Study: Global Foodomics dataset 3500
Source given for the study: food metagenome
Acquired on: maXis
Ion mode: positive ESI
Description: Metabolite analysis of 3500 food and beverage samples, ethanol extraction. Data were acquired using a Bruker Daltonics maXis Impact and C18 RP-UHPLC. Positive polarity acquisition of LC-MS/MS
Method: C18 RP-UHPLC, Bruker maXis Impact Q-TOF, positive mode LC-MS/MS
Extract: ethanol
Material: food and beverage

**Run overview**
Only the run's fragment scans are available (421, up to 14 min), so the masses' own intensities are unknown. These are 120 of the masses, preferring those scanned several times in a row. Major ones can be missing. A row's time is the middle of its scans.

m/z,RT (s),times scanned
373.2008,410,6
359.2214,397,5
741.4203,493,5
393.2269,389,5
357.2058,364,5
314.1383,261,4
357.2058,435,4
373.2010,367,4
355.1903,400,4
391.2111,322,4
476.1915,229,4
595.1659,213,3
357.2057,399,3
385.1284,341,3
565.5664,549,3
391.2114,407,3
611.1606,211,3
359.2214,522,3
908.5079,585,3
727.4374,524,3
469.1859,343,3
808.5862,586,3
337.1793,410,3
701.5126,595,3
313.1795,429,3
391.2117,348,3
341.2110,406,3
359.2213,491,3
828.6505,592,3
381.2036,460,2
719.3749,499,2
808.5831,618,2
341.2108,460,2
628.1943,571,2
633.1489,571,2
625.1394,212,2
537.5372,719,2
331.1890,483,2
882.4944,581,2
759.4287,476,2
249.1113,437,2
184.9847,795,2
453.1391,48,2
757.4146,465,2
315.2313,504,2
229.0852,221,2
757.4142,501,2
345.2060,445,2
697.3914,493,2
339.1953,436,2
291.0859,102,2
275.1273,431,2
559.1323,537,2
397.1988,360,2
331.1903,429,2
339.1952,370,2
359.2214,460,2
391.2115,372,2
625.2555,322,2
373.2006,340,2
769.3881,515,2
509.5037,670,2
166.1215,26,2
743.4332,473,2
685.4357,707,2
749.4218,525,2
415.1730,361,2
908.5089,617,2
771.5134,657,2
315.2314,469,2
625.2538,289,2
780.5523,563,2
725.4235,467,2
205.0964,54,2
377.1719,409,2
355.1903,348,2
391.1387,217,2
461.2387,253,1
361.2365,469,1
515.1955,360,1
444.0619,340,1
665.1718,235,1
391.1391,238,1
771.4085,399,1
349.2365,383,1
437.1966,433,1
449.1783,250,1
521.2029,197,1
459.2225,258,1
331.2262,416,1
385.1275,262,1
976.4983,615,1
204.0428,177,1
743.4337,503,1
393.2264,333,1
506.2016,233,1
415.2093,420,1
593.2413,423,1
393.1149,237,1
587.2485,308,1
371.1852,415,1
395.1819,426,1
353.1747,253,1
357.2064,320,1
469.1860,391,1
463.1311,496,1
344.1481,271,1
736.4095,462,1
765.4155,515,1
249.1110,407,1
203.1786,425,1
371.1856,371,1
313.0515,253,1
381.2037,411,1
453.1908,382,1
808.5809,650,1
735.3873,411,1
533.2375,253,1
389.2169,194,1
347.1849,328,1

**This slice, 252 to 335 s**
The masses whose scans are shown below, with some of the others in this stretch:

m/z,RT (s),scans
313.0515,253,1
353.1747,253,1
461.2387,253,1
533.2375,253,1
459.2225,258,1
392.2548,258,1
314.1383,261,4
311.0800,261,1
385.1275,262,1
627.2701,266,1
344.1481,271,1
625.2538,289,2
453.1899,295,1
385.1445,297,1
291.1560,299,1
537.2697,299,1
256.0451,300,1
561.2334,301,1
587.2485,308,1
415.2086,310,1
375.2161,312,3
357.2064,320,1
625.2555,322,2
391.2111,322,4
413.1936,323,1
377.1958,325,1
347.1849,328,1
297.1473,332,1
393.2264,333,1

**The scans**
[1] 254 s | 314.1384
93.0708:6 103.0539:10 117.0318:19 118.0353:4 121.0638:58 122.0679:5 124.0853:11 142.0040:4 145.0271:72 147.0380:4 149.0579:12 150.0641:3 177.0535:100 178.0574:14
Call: feruloyltyramine, C18H19NO4, [M+H]+, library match (level 2). SMILES COc1cc(C=CC(=O)NCCc2ccc(O)cc2)ccc1O. Compound class: Phenols.
Assigned peaks: 103.0539 C8H7+; 117.0318 C8H5O+; 121.0638 C8H9O+; 145.0271 C9H5O2+; 149.0579 C9H9O2+; 177.0535 C10H9O3+ feruloyl acylium

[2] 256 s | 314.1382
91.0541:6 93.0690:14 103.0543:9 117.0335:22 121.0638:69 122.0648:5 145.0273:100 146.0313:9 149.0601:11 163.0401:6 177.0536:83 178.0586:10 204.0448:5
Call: [M+H]+, C18H19NO4, COc1cc(C=CC(=O)NCCc2ccc(O)cc2)ccc1O, feruloyltyramine [level 2]. Belongs to Benzenoids > Phenols.
Assigned peaks: 91.0541 C7H7+ benzyl/tropylium; 93.0690 C7H9+; 103.0543 C8H7+; 117.0335 C8H5O+; 121.0638 C8H9O+; 145.0273 C9H5O2+; 149.0601 C9H9O2+; 177.0536 C10H9O3+ feruloyl acylium

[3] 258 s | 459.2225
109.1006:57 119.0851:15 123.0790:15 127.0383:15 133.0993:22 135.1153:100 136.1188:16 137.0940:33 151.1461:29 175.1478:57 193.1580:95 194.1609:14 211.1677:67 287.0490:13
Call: Tentatively CC1=CC(=O)CC(C)(C)C1CCC(C)OC1OC(COC(=O)CC(=O)O)C(O)C(O)C1O or a related isomer (C22H34O10, [M+H]+). (p = 0.68). Likely class: Fatty Acyls.
Assigned peaks: 109.1006 C8H13+; 119.0851 C9H11+; 123.0790 C8H11O+; 127.0383 C6H7O3+; 133.0993 C10H13+; 135.1153 C10H15+; 151.1461 C11H19+; 175.1478 C13H19+; 193.1580 C13H21O+; 211.1677 C13H23O2+

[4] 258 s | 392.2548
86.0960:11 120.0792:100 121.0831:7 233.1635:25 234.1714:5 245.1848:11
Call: Tentatively Phe-Leu-Leu, CC(C)CC(NC(=O)C(CC(C)C)NC(=O)C(N)Cc1ccccc1)C(=O)O or a related isomer (C21H33N3O4, [M+H]+). (p = 0.53). Likely class: Polypeptides.
Assigned peaks: 86.0960 C5H12N+; 120.0792 C8H10N+; 233.1635 C14H21N2O+; 245.1848 C12H25N2O3+
Structure candidates for C21H33N3O4 [M+H]+, most likely first: Phe-Leu-Leu, CC(C)CC(NC(=O)C(CC(C)C)NC(=O)C(N)Cc1ccccc1)C(=O)O: 34%; Phe-Leu-Ile, CCC(C)C(NC(=O)C(CC(C)C)NC(=O)C(N)Cc1ccccc1)C(=O)O: 14%; Phe-Ile-Leu, CCC(C)C(NC(=O)C(N)Cc1ccccc1)C(=O)NC(CC(C)C)C(=O)O: 8%; Phe-Ile-Ile, CCC(C)C(NC(=O)C(NC(=O)C(N)Cc1ccccc1)C(C)CC)C(=O)O: 5%; none of these: 39%

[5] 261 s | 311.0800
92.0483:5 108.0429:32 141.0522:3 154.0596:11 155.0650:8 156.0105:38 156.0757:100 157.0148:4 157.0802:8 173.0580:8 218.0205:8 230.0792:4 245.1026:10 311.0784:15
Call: [M+H]+ of C12H14N4O4S, probably Sulfadimethoxine, COc1cc(NS(=O)(=O)c2ccc(N)cc2)nc(OC)n1. (p = 0.79). Likely class: Benzene and substituted derivatives.
Assigned peaks: 92.0483 C6H6N+; 108.0429 C6H6NO+; 154.0596 C6H8N3O2+; 156.0105 C6H6NO2S+; 156.0757 C6H10N3O2+; 218.0205 C6H8N3O4S+ loss of C6H7N; 245.1026 C12H13N4O2+ loss of H2O2S; 311.0784 precursor
Structure candidates for C12H14N4O4S [M+H]+, most likely first: Sulfadimethoxine, COc1cc(NS(=O)(=O)c2ccc(N)cc2)nc(OC)n1: 79%; sulphamoprine, COc1cc(OC)nc(NS(=O)(=O)c2ccc(N)cc2)n1: 9%; Sulfadoxine, COc1ncnc(NS(=O)(=O)c2ccc(N)cc2)c1OC: 5%; none of these: 7%

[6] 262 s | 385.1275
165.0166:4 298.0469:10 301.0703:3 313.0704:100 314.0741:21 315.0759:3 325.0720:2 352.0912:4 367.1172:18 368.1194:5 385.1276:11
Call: C21H21O7+; most likely C21H20O7 as [M+H]+. No structure assigned. (p = 0.99). Likely class: Isoflavonoids.
Assigned peaks: 165.0166 C8H5O4+; 298.0469 C16H10O6+•; 313.0704 C17H13O6+ loss of C4H8O; 367.1172 C21H19O6+ loss of H2O; 385.1276 precursor

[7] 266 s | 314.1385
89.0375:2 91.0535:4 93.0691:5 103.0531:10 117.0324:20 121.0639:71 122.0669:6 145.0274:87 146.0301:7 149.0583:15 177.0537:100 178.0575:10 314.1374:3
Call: Putatively feruloyltyramine (C18H19NO4, [M+H]+): N(CCc1ccc(O)cc1)C(=O)C=Cc1ccc(O)c(OC)c1. Class: Benzenoids / Phenols.
Assigned peaks: 89.0375 C7H5+; 91.0535 C7H7+ benzyl/tropylium; 93.0691 C7H9+; 103.0531 C8H7+; 117.0324 C8H5O+; 121.0639 C8H9O+; 145.0274 C9H5O2+; 149.0583 C9H9O2+; 177.0537 C10H9O3+ feruloyl acylium; 314.1374 precursor

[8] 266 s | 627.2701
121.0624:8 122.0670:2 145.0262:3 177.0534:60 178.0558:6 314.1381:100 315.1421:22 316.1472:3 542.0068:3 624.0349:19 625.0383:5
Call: Composition C36H39N2O8+; not identified further. (p = 1.00).
Assigned peaks: 177.0534 C10H9O3+; 314.1381 C18H20NO4+

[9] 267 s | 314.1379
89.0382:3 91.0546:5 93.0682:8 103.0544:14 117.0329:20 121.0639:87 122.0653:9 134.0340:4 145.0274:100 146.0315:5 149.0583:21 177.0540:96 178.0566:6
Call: C18H19NO4, seen as [M+H]+. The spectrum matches feruloyltyramine, c1cc(O)ccc1CCNC(=O)C=Cc1ccc(O)c(OC)c1 (MSI level 2). (Benzenoids / Phenols).
Assigned peaks: 89.0382 C7H5+; 91.0546 C7H7+ benzyl/tropylium; 93.0682 C7H9+; 103.0544 C8H7+; 117.0329 C8H5O+; 121.0639 C8H9O+; 145.0274 C9H5O2+; 149.0583 C9H9O2+; 177.0540 C10H9O3+ feruloyl acylium

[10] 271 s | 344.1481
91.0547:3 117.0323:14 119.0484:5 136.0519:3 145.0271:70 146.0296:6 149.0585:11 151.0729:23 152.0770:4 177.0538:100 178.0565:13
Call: Neutral formula C19H21NO5 ([M+H]+); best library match n-feruloyl-3-methoxytyramine, SMILES COc1cc(C=CC(O)=NCCc2ccc(O)c(OC)c2)ccc1O. No standard was run, so an isomer is possible. Class: Cinnamic acids and derivatives.
Assigned peaks: 117.0323 C8H5O+; 119.0484 C8H7O+; 145.0271 C9H5O2+; 149.0585 C9H9O2+; 177.0538 C10H9O3+

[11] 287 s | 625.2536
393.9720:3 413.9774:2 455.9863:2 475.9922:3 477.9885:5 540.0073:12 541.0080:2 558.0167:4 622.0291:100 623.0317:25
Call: Best ion formula, uncertain: C36H37N2O8+. Some main peaks are unassigned, so the spectrum may be mixed.

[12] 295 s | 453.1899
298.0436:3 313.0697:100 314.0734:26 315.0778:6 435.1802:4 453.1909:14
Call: C26H29O7+; most likely C26H28O7 as [M+H]+. No structure assigned. (p = 0.89). Likely class: Flavonoids.
Assigned peaks: 313.0697 C17H13O6+; 453.1909 precursor

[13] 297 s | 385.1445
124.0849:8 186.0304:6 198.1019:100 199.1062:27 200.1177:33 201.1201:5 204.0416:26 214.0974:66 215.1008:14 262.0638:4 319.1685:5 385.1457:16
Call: C18H21N6O2S+; most likely C18H20N6O2S as [M+H]+. No structure assigned. (p = 0.98). Likely class: Benzene and substituted derivatives.
Assigned peaks: 200.1177 C12H14N3+; 262.0638 C12H12N3O2S+; 385.1457 precursor
Structure candidates for C18H20N6O2S [M+H]+, most likely first: Cc1cc(C)nc(Nc2ccc(S(=O)(=O)Nc3nc(C)cc(C)n3)cc2)n1 (in silico): 23%; none of these: 77%

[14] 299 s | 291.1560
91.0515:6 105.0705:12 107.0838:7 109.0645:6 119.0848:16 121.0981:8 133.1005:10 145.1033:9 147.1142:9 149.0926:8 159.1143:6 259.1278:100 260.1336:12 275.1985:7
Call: C15H24NaO4+; most likely C15H24O4 as [M+Na]+. No structure assigned. (p = 0.94).
Assigned peaks: 105.0705 C8H9+; 107.0838 C8H11+; 109.0645 C7H9O+; 119.0848 C9H11+; 133.1005 C10H13+; 149.0926 C8H14NaO+; 259.1278 C14H20NaO3+ loss of CH4O

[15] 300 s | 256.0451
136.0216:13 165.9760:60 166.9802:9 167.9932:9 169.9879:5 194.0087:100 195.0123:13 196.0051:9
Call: [M+H]+ of C11H13NO2S2, probably 2-[2-(1,3-benzothiazol-2-ylsulfanyl)ethoxy]ethanol, OCCOCCSc1nc2ccccc2s1. (p = 0.78). Likely class: Benzothiazoles.
Assigned peaks: 136.0216 C7H6NS+; 165.9760 C7H4NS2+ loss of C4H10O2; 167.9932 C7H6NS2+ loss of C4H8O2; 194.0087 C9H8NS2+ loss of C2H6O2
Structure candidates for C11H13NO2S2 [M+H]+, most likely first: 2-[2-(1,3-benzothiazol-2-ylsulfanyl)ethoxy]ethanol, OCCOCCSc1nc2ccccc2s1: 78%; none of these: 22%

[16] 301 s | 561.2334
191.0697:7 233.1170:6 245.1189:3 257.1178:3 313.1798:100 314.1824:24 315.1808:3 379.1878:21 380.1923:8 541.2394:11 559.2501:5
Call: Best ion formula, uncertain: C29H37O11+. (p = 0.50).
Assigned peaks: 191.0697 C11H11O3+; 233.1170 C14H17O3+; 313.1798 C20H25O3+; 379.1878 C24H27O4+

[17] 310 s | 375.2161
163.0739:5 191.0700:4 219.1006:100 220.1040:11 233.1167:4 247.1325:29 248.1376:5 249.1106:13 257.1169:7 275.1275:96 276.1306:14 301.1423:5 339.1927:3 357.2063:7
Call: Composition C22H31O5+; not identified further. (p = 0.97).
Assigned peaks: 163.0739 C10H11O2+; 219.1006 C13H15O3+; 233.1167 C14H17O3+; 247.1325 C15H19O3+; 249.1106 C14H17O4+; 257.1169 C16H17O3+; 275.1275 C16H19O4+; 301.1423 C18H21O4+ loss of C4H10O; 357.2063 C22H29O4+ loss of H2O

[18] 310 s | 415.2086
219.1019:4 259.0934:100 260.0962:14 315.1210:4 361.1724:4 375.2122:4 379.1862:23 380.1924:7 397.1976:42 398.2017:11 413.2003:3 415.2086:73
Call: C22H32NaO6+; most likely C22H32O6 as [M+Na]+. No structure assigned. (p = 0.89). Likely class: Benzene and substituted derivatives.
Assigned peaks: 219.1019 C13H15O3+; 397.1976 C22H30NaO5+ loss of H2O; 415.2086 precursor

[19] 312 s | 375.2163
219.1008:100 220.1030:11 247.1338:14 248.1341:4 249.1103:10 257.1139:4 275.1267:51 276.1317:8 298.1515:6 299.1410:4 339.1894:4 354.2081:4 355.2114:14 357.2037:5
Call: Composition C22H31O5+; not identified further. (p = 0.97).
Assigned peaks: 219.1008 C13H15O3+; 249.1103 C14H17O4+; 257.1139 C16H17O3+; 275.1267 C16H19O4+; 357.2037 C22H29O4+ loss of H2O
Structure candidates for C22H30O5 [M+H]+, most likely first: C=C(C)C1CCC(C)(O)C2Oc3cc(CCCCC)c(C(=O)O)c(O)c3C12: 7%; Cannabielsoic acid B, C=C(C)C1CCC(C)(O)C2Oc3c(C(=O)O)c(CCCCC)cc(O)c3C12: 5%; none of these: 88%

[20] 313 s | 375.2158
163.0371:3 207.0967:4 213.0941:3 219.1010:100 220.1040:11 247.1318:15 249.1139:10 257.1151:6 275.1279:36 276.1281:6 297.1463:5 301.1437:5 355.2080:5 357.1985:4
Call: Composition C22H31O5+; not identified further. (p = 0.97).
Assigned peaks: 219.1010 C13H15O3+; 247.1318 C15H19O3+; 257.1151 C16H17O3+; 275.1279 C16H19O4+; 297.1463 C19H21O3+; 301.1437 C18H21O4+ loss of C4H10O
Structure candidates for C22H30O5 [M+H]+, most likely first: C=C(C)C1CCC(C)(O)C2Oc3cc(CCCCC)c(C(=O)O)c(O)c3C12: 7%; Cannabielsoic acid B, C=C(C)C1CCC(C)(O)C2Oc3c(C(=O)O)c(CCCCC)cc(O)c3C12: 5%; none of these: 88%

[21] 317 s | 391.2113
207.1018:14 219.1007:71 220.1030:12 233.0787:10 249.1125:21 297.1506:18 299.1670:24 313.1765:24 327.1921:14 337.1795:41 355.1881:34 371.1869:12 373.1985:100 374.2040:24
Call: Composition C22H31O6+; not identified further. (p = 0.94).
Assigned peaks: 207.1018 C12H15O3+; 219.1007 C13H15O3+; 233.0787 C13H13O4+; 249.1125 C14H17O4+; 313.1765 C20H25O3+ loss of C2H6O3; 327.1921 C21H27O3+ loss of CH2O2 + H2O; 337.1795 C22H25O3+ loss of 3 H2O; 355.1881 C22H27O4+ loss of 2 H2O; 373.1985 C22H29O5+ loss of H2O

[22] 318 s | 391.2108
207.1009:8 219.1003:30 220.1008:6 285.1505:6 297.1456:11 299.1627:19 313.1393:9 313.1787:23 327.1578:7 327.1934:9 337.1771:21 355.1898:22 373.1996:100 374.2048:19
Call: C22H31O6+; most likely C22H30O6 as [M+H]+. No structure assigned. (p = 0.95).
Assigned peaks: 207.1009 C12H15O3+; 219.1003 C13H15O3+; 297.1456 C19H21O3+; 299.1627 C19H23O3+ loss of C3H8O3; 313.1393 C19H21O4+; 313.1787 C20H25O3+ loss of C2H6O3; 327.1578 C20H23O4+; 327.1934 C21H27O3+ loss of CH2O2 + H2O; 337.1771 C22H25O3+ loss of 3 H2O; 355.1898 C22H27O4+ loss of 2 H2O; 373.1996 C22H29O5+ loss of H2O

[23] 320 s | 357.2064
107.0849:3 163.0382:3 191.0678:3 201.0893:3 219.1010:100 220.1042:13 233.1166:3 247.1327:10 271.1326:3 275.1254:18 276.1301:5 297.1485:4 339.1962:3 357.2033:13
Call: Composition C22H29O4+; not identified further. (p = 1.00).
Assigned peaks: 219.1010 C13H15O3+; 247.1327 C15H19O3+; 275.1254 C16H19O4+ loss of C6H10; 297.1485 C19H21O3+ loss of C3H8O; 357.2033 precursor

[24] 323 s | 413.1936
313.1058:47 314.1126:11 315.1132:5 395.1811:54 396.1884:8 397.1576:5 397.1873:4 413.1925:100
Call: Appears at about the same time as scan 22, and the two masses fit one molecule, C22H30O6, as [M+H]+ there and [M+Na]+ here. That would make the ion C22H30NaO6+.
Assigned peaks: 314.1126 C16H19NaO5+•; 395.1811 C22H28NaO5+ loss of H2O; 396.1884 C22H29NaO5+•; 397.1576 C21H26NaO6+ loss of CH4; 413.1925 precursor

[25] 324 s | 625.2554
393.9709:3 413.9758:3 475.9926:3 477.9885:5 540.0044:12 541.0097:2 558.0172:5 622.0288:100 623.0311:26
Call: Best ion formula, uncertain: C36H37N2O8+. Some main peaks are unassigned, so the spectrum may be mixed.

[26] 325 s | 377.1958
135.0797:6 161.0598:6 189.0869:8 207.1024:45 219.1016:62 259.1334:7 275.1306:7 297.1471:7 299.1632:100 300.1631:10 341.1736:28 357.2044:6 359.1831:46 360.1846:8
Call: Best ion formula, uncertain: C21H29O6+. (p = 0.80).
Assigned peaks: 135.0797 C9H11O+; 161.0598 C10H9O2+; 219.1016 C13H15O3+; 297.1471 C19H21O3+; 299.1632 C19H23O3+ loss of C2H6O3; 341.1736 C21H25O4+ loss of 2 H2O; 359.1831 C21H27O5+ loss of H2O

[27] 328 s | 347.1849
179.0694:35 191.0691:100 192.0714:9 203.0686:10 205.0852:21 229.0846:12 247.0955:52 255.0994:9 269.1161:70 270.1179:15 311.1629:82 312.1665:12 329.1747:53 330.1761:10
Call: C20H27O5+; most likely C20H26O5 as [M+H]+. No structure assigned. (p = 0.82).
Assigned peaks: 179.0694 C10H11O3+; 191.0691 C11H11O3+; 203.0686 C12H11O3+; 205.0852 C12H13O3+; 229.0846 C14H13O3+; 247.0955 C14H15O4+; 269.1161 C17H17O3+; 311.1629 C20H23O3+ loss of 2 H2O; 329.1747 C20H25O4+ loss of H2O
Structure candidates for C20H26O5 [M+H]+, most likely first: CCCc1cc2c(c(O)c1C(=O)O)C1C=C(CO)CCC1C(C)(C)O2: 18%; C=C(C)C1CCC(CO)=CC1c1c(O)cc(CCC)c(C(=O)O)c1O: 9%; C=C(C)C1CCC(C)(O)C2Oc3cc(CCC)c(C(=O)O)c(O)c3C12 (in silico): 6%; C=C(C)C1CCC(C)(O)C2Oc3c(C(=O)O)c(CCC)cc(O)c3C12 (in silico): 5%; none of these: 62%

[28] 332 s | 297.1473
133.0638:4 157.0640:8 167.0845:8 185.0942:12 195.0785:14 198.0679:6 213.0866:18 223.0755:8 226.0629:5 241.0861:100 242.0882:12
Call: C19H21O3+; most likely C19H20O3 as [M+H]+. No structure assigned. (p = 0.90).
Assigned peaks: 133.0638 C9H9O+; 157.0640 C11H9O+; 167.0845 C13H11+; 185.0942 C13H13O+; 195.0785 C14H11O+; 223.0755 C15H11O2+ loss of C4H10O; 241.0861 C15H13O3+ loss of C4H8

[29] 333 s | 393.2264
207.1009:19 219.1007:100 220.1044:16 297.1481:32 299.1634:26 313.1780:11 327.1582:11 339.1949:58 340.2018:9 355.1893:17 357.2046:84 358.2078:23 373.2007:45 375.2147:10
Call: Composition C22H33O6+; not identified further. (p = 0.99).
Assigned peaks: 207.1009 C12H15O3+; 219.1007 C13H15O3+; 297.1481 C19H21O3+; 299.1634 C19H23O3+; 313.1780 C20H25O3+; 327.1582 C20H23O4+; 339.1949 C22H27O3+ loss of 3 H2O; 357.2046 C22H29O4+ loss of 2 H2O; 375.2147 C22H31O5+ loss of H2O

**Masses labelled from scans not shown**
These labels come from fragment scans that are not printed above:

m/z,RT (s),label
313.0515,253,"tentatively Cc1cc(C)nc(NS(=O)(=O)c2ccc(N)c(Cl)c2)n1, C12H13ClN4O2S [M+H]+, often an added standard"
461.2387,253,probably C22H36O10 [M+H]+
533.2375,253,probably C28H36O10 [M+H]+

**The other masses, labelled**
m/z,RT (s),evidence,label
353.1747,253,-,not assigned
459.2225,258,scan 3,"tentatively CC1=CC(=O)CC(C)(C)C1CCC(C)OC1OC(COC(=O)CC(=O)O)C(O)C(O)C1O or an isomer, C22H34O10 [M+H]+"
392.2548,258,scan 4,"tentatively Phe-Leu-Leu or an isomer, C21H33N3O4 [M+H]+"
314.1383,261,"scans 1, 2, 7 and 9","putatively feruloyltyramine, C18H19NO4 [M+H]+"
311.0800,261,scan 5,"likely Sulfadimethoxine, C12H14N4O4S [M+H]+, often an added standard"
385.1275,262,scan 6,probably C21H20O7 [M+H]+
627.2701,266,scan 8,C36H39N2O8+
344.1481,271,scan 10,"putatively n-feruloyl-3-methoxytyramine, C19H21NO5 [M+H]+"
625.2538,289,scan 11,tentatively C36H37N2O8+ (the spectrum may be mixed)
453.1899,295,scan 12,probably C26H28O7 [M+H]+
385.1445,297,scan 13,probably C18H20N6O2S [M+H]+
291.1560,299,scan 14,probably C15H24O4 [M+Na]+
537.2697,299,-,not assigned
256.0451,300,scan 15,"likely 2-[2-(1,3-benzothiazol-2-ylsulfanyl)ethoxy]ethanol, C11H13NO2S2 [M+H]+, usually a lab contaminant"
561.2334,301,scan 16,tentatively C29H37O11+
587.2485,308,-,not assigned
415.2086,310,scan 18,probably C22H32O6 [M+Na]+
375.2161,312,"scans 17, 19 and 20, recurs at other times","C22H31O5+ (perhaps background, or a peak's tail)"
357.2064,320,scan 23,C22H29O4+
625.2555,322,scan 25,tentatively C36H37N2O8+ (the spectrum may be mixed)
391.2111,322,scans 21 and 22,probably C22H30O6 [M+H]+
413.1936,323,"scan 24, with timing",probably [M+Na]+ of the molecule that gives 391.2111 (C22H30O6)
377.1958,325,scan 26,tentatively C21H29O6+
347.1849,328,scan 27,probably C20H26O5 [M+H]+
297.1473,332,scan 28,probably C19H20O3 [M+H]+
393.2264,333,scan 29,C22H33O6+

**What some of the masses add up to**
- At 322 s, 2 masses probably come from one molecule, C22H30O6: 391.2111 [M+H]+ and 413.1936 [M+Na]+.